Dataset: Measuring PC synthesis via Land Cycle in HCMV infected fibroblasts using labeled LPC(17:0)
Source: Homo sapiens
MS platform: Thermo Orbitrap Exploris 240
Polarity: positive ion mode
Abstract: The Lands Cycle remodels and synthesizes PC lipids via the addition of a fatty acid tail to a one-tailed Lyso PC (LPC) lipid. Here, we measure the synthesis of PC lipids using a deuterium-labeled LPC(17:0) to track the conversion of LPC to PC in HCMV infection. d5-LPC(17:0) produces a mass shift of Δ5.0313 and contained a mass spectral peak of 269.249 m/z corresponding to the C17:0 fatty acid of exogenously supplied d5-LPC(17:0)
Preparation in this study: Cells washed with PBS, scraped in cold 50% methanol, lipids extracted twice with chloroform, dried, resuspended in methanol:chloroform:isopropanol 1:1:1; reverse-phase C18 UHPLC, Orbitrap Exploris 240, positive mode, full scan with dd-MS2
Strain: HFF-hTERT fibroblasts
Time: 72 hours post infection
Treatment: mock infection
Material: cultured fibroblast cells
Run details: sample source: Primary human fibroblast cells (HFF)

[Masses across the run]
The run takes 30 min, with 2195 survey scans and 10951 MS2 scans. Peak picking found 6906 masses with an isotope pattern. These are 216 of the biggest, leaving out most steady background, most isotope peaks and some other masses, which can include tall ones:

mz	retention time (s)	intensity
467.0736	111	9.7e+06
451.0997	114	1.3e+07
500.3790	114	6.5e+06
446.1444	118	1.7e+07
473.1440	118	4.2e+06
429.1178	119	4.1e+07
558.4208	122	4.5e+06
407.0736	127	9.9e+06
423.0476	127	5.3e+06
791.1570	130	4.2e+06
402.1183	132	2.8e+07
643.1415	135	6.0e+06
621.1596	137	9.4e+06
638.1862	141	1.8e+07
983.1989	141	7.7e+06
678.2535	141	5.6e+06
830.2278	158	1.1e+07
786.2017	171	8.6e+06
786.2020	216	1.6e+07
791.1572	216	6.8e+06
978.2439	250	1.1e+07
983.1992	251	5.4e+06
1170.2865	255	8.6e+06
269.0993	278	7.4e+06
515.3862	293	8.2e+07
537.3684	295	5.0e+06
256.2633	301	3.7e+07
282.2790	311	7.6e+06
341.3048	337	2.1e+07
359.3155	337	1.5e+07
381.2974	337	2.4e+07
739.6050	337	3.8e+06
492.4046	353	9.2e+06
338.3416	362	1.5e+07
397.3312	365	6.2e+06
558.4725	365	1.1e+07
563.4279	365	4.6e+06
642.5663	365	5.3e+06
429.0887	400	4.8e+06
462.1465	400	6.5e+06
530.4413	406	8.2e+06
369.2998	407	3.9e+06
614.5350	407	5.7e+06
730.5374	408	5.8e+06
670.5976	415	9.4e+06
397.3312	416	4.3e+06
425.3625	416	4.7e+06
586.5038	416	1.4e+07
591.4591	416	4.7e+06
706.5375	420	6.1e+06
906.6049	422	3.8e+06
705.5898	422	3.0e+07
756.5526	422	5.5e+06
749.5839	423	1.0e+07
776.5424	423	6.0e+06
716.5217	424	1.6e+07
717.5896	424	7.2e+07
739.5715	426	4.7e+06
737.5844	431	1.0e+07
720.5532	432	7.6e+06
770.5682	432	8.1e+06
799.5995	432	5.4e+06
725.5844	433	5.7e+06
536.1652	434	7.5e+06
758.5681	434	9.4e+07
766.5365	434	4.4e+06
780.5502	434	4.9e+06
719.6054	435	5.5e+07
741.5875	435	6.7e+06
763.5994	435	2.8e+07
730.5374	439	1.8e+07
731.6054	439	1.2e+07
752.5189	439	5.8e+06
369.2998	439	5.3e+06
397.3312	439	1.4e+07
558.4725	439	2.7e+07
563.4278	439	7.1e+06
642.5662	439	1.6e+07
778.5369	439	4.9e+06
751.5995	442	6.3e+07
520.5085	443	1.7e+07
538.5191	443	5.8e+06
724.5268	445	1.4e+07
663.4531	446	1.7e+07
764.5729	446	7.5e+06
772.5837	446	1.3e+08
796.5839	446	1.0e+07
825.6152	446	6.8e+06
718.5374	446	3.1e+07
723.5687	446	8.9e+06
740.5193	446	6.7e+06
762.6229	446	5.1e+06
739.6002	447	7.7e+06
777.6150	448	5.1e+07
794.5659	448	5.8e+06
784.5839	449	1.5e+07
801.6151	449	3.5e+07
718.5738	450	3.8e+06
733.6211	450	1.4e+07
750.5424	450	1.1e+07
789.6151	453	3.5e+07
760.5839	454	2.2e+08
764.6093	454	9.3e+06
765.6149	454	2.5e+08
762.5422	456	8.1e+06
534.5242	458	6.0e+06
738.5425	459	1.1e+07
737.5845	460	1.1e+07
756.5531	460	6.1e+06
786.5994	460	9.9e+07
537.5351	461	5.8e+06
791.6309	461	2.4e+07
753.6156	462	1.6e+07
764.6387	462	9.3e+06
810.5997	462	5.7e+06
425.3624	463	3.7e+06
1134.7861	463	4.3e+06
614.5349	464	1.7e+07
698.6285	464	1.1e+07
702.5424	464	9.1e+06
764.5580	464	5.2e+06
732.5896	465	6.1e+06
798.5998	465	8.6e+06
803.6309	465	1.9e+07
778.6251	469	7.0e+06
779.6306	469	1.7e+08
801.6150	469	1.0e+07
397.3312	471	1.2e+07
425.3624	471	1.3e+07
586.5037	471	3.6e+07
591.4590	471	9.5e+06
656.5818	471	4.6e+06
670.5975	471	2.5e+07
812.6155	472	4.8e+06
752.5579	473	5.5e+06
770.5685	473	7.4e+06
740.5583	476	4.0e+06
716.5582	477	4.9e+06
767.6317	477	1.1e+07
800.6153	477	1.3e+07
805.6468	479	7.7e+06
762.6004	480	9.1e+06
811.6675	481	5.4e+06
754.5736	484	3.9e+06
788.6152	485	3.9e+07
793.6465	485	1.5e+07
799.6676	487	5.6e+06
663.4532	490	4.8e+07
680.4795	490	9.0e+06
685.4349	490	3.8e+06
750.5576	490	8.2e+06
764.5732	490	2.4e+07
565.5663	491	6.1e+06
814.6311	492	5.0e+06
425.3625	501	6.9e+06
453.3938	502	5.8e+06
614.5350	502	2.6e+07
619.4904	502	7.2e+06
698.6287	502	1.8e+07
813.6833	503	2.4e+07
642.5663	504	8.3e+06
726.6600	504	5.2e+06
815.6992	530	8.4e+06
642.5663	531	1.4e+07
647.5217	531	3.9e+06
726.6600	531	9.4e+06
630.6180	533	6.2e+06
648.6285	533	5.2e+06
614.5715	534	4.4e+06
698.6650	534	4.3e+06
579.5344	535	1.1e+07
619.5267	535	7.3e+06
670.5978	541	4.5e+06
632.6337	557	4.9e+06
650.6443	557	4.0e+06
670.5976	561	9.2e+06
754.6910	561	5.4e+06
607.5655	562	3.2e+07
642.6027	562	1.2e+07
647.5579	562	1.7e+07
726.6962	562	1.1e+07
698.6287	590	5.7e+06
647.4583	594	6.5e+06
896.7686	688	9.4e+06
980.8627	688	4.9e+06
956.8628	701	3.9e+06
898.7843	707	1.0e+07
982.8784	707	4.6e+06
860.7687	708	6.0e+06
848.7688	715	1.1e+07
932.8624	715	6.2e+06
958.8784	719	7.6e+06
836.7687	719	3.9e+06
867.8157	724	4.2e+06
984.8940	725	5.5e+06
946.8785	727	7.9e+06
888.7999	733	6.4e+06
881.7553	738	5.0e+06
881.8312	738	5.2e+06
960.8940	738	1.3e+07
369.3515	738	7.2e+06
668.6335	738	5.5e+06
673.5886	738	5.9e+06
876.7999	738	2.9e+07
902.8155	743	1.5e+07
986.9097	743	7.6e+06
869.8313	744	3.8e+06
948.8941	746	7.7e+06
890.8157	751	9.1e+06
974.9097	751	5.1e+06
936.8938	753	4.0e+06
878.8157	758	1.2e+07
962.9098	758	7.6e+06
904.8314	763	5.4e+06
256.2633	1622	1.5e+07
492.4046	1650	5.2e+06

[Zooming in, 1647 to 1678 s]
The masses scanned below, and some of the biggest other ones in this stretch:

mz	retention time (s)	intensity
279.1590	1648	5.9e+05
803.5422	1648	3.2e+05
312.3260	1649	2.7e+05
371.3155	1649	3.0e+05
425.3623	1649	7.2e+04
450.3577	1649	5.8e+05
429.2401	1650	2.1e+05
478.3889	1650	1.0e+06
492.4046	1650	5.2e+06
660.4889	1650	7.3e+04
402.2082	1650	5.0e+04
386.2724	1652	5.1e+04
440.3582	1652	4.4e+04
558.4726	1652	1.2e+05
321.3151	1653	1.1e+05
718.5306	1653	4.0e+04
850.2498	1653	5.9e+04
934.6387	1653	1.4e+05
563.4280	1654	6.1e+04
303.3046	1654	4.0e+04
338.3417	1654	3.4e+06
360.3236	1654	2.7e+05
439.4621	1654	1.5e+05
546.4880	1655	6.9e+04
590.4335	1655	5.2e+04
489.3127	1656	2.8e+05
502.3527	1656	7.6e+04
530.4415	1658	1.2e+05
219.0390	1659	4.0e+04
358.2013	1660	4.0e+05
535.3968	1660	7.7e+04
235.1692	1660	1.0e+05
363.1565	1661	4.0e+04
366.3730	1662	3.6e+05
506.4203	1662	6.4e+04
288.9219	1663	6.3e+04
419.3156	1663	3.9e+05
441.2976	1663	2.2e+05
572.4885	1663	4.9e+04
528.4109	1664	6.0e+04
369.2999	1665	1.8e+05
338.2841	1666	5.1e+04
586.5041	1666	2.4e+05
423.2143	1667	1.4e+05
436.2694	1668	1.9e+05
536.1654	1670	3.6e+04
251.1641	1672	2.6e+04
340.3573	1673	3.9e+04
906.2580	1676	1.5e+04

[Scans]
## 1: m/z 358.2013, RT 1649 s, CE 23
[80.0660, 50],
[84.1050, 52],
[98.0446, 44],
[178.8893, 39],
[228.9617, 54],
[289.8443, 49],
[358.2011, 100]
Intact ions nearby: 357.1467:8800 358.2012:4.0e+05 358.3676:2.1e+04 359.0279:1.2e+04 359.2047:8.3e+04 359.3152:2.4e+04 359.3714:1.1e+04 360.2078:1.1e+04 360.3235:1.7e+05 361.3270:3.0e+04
The ion is C21H28NO4+. This scan alone may not settle the call.

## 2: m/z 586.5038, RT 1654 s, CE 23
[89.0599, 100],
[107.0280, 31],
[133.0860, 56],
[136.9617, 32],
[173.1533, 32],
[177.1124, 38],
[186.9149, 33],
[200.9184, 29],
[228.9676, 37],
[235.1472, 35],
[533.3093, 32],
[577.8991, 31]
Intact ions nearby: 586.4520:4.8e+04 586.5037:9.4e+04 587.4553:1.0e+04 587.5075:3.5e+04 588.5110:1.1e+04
Ion formula probably C34H68NO6+.
Peaks: m/z 235.1472 C18H19+; m/z 173.1533 C10H21O2+

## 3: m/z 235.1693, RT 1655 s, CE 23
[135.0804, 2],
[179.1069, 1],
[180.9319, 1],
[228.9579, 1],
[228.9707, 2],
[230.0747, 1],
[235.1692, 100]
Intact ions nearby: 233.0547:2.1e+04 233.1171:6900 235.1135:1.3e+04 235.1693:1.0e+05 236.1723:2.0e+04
The ion is C15H23O2+. This scan alone may not settle the call.

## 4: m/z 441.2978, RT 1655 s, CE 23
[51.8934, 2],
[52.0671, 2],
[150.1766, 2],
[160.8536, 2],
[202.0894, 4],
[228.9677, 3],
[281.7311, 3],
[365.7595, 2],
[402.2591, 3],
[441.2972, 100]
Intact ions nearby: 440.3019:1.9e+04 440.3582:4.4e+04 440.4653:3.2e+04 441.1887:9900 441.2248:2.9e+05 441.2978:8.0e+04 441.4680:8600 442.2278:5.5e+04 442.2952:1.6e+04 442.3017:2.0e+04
Ion formula probably C26H42NaO4+. Another ion of the same compound would help confirm this. The spectrum may be mixed.

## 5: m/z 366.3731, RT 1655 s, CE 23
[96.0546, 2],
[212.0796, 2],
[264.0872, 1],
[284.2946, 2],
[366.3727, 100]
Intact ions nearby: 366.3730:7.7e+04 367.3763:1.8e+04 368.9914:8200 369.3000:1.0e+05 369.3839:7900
Ion formula probably C24H48NO+.

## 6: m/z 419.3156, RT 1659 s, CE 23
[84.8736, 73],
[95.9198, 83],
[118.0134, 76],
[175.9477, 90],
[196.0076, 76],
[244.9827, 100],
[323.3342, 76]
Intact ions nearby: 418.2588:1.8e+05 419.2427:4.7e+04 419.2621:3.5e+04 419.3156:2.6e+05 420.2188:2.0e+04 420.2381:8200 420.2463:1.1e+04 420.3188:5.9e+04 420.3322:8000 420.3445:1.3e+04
Ion formula probably C26H43O4+. This scan alone may not settle the call. Much of the strong signal is not assigned to this ion.

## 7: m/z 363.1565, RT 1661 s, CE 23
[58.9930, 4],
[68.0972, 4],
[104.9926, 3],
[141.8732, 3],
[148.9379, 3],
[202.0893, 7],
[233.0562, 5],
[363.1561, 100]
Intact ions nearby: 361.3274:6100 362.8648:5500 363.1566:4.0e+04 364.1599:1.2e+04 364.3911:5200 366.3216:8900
The ion is C21H24NaO4+. Another ion of the same compound would help confirm this.

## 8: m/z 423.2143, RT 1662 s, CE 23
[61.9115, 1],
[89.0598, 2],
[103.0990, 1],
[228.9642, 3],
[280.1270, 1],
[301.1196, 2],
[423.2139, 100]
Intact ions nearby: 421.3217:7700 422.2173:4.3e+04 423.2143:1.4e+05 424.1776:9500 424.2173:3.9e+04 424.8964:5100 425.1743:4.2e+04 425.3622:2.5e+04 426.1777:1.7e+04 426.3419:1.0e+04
Ion formula probably C24H32NaO5+. Another ion of the same compound would help confirm this.

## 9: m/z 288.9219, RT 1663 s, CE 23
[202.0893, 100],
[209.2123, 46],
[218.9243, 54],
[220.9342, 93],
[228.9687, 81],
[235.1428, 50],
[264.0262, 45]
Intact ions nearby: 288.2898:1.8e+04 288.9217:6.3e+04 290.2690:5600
Reads as inorganic or metal-containing ion. This scan alone may not settle the call.

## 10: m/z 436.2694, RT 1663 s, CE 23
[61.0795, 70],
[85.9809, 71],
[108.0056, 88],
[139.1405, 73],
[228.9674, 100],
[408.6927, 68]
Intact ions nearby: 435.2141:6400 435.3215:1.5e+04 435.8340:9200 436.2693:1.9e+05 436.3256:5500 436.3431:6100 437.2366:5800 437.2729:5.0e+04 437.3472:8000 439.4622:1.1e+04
Ion formula probably C24H38NO6+. This scan alone may not settle the call. Much of the strong signal is not assigned to this ion.

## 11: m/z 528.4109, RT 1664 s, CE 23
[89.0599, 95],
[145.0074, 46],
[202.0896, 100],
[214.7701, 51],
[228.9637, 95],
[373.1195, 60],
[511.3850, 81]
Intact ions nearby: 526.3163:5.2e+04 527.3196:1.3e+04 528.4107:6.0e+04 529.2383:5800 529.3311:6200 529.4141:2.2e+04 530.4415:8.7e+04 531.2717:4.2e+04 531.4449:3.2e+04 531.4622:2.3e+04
The ion is C26H58NO9+. This scan alone may not settle the call. Much of the strong signal is not assigned to this ion.

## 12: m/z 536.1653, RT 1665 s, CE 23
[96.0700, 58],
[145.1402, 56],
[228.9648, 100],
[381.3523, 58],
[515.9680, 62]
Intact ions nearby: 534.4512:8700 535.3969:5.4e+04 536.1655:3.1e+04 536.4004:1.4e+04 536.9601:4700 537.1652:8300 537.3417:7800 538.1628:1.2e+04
Reads as siloxane background ion. This scan alone may not settle the call.

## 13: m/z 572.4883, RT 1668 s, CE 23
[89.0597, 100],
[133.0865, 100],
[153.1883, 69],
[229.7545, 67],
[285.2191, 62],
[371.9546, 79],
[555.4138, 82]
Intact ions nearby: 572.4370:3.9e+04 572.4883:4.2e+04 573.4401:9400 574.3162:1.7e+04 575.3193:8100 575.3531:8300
Ion formula probably C33H66NO6+. Much of the strong signal is not assigned to this ion.

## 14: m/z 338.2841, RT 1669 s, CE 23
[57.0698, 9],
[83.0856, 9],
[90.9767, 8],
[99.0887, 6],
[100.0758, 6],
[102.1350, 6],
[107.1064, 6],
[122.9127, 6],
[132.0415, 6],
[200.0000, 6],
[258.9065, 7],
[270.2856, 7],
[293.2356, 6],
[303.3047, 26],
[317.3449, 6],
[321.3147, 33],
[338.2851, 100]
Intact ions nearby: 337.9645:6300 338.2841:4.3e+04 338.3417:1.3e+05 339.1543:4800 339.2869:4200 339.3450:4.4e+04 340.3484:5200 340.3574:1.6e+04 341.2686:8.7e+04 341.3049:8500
Unknown. The spectrum may be mixed.

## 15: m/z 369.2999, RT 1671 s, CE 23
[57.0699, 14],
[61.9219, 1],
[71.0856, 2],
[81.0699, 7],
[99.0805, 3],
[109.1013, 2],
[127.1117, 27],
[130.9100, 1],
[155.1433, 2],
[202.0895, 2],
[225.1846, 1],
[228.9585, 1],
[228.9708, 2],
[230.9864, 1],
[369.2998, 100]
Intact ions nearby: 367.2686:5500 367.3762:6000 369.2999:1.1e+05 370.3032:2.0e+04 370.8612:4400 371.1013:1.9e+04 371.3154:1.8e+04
Ion formula probably C22H41O4+.
Peaks: m/z 369.2998 C22H41O4+ precursor; m/z 225.1846 C14H25O2+; m/z 155.1433 C10H19O+; m/z 127.1117 C8H15O+; m/z 109.1013 C8H13+; m/z 99.0805 C6H11O+; m/z 81.0699 C6H9+; m/z 71.0856 C5H11+; m/z 57.0699 C4H9+

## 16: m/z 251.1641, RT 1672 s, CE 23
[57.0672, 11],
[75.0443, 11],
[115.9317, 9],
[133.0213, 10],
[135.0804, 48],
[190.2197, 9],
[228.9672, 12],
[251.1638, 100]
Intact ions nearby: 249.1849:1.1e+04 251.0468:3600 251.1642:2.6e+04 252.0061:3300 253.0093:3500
Ion formula probably C15H23O3+.
Peaks: m/z 251.1638 C15H23O3+ precursor; m/z 135.0804 C9H11O+; m/z 75.0443 C3H7O2+
Ranked candidates for C15H22O3 [M+H]+: butyl 3-(4-hydroxy-3,5-dimethylphenyl)propanoate, CCCCOC(=O)CCc1cc(C)c(O)c(C)c1 (0.20); 2-methylpropyl 3-(4-hydroxyphenyl)pentanoate, CCC(CC(=O)OCC(C)C)c1ccc(O)cc1 (0.03); not listed (0.77)

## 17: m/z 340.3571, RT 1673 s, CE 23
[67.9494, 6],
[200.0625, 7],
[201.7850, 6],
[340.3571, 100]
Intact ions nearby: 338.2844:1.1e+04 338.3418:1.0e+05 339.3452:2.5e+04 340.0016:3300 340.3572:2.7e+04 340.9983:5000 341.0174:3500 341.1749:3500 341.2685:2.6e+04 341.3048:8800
Ion formula probably C22H46NO+. This scan alone may not settle the call.

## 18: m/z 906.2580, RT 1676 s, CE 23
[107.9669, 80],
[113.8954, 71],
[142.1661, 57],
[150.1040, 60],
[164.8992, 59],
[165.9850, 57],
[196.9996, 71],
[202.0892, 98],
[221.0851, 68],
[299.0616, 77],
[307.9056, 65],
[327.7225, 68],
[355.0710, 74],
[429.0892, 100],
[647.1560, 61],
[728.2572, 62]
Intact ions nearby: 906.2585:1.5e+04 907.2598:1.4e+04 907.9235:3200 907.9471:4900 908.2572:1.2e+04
Reads as siloxane background ion. This scan alone may not settle the call.

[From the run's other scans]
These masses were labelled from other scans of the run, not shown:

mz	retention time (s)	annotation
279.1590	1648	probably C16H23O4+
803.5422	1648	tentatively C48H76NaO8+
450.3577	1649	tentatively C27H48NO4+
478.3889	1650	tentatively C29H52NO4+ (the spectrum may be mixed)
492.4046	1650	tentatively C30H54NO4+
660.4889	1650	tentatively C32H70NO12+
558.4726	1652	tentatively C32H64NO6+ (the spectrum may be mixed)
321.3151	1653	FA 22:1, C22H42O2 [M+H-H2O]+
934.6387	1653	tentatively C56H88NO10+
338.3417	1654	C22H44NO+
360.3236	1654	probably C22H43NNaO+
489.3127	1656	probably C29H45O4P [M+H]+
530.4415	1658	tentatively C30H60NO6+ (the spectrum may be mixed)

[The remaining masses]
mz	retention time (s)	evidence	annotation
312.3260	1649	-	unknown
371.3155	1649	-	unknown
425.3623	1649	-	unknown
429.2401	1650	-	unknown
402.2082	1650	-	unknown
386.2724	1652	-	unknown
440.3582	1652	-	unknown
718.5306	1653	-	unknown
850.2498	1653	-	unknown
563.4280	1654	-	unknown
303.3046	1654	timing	probably [M+H-2H2O]+ of the molecule that gives 321.3151 (FA 22:1)
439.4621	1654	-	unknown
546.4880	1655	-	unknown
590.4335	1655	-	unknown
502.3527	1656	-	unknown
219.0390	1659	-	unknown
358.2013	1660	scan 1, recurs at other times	probably C21H28NO4+ (perhaps background, or a peak's tail)
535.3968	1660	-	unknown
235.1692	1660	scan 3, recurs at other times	probably C15H23O2+ (perhaps background, or a peak's tail)
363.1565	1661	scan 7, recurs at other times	probably C21H24NaO4+ (perhaps background, or a peak's tail)
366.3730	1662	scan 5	tentatively C24H48NO+
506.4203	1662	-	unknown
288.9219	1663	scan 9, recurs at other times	probably an inorganic or metal-containing ion (perhaps background, or a peak's tail)
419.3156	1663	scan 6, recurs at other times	tentatively C26H43O4+ (the spectrum may be mixed) (perhaps background, or a peak's tail)
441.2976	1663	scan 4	tentatively C26H42NaO4+ (the spectrum may be mixed)
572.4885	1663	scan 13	tentatively C33H66NO6+ (the spectrum may be mixed)
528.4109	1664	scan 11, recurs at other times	probably C26H58NO9+ (the spectrum may be mixed) (perhaps background, or a peak's tail)
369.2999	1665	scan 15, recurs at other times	tentatively C22H41O4+ (perhaps background, or a peak's tail)
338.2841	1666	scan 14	unknown
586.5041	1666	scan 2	tentatively C34H68NO6+
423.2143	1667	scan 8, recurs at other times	tentatively C24H32NaO5+ (perhaps background, or a peak's tail)
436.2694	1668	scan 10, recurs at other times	tentatively C24H38NO6+ (the spectrum may be mixed) (perhaps background, or a peak's tail)
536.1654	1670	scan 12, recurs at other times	probably a siloxane background ion (perhaps background, or a peak's tail)
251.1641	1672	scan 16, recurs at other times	tentatively C15H23O3+ (perhaps background, or a peak's tail)
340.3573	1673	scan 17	tentatively C22H46NO+
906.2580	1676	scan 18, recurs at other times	probably a siloxane background ion (perhaps background, or a peak's tail)

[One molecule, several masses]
- At 1653 s, 2 masses probably come from one molecule, FA 22:1 (C22H42O2): 321.3151 [M+H-H2O]+ and 303.3046 [M+H-2H2O]+.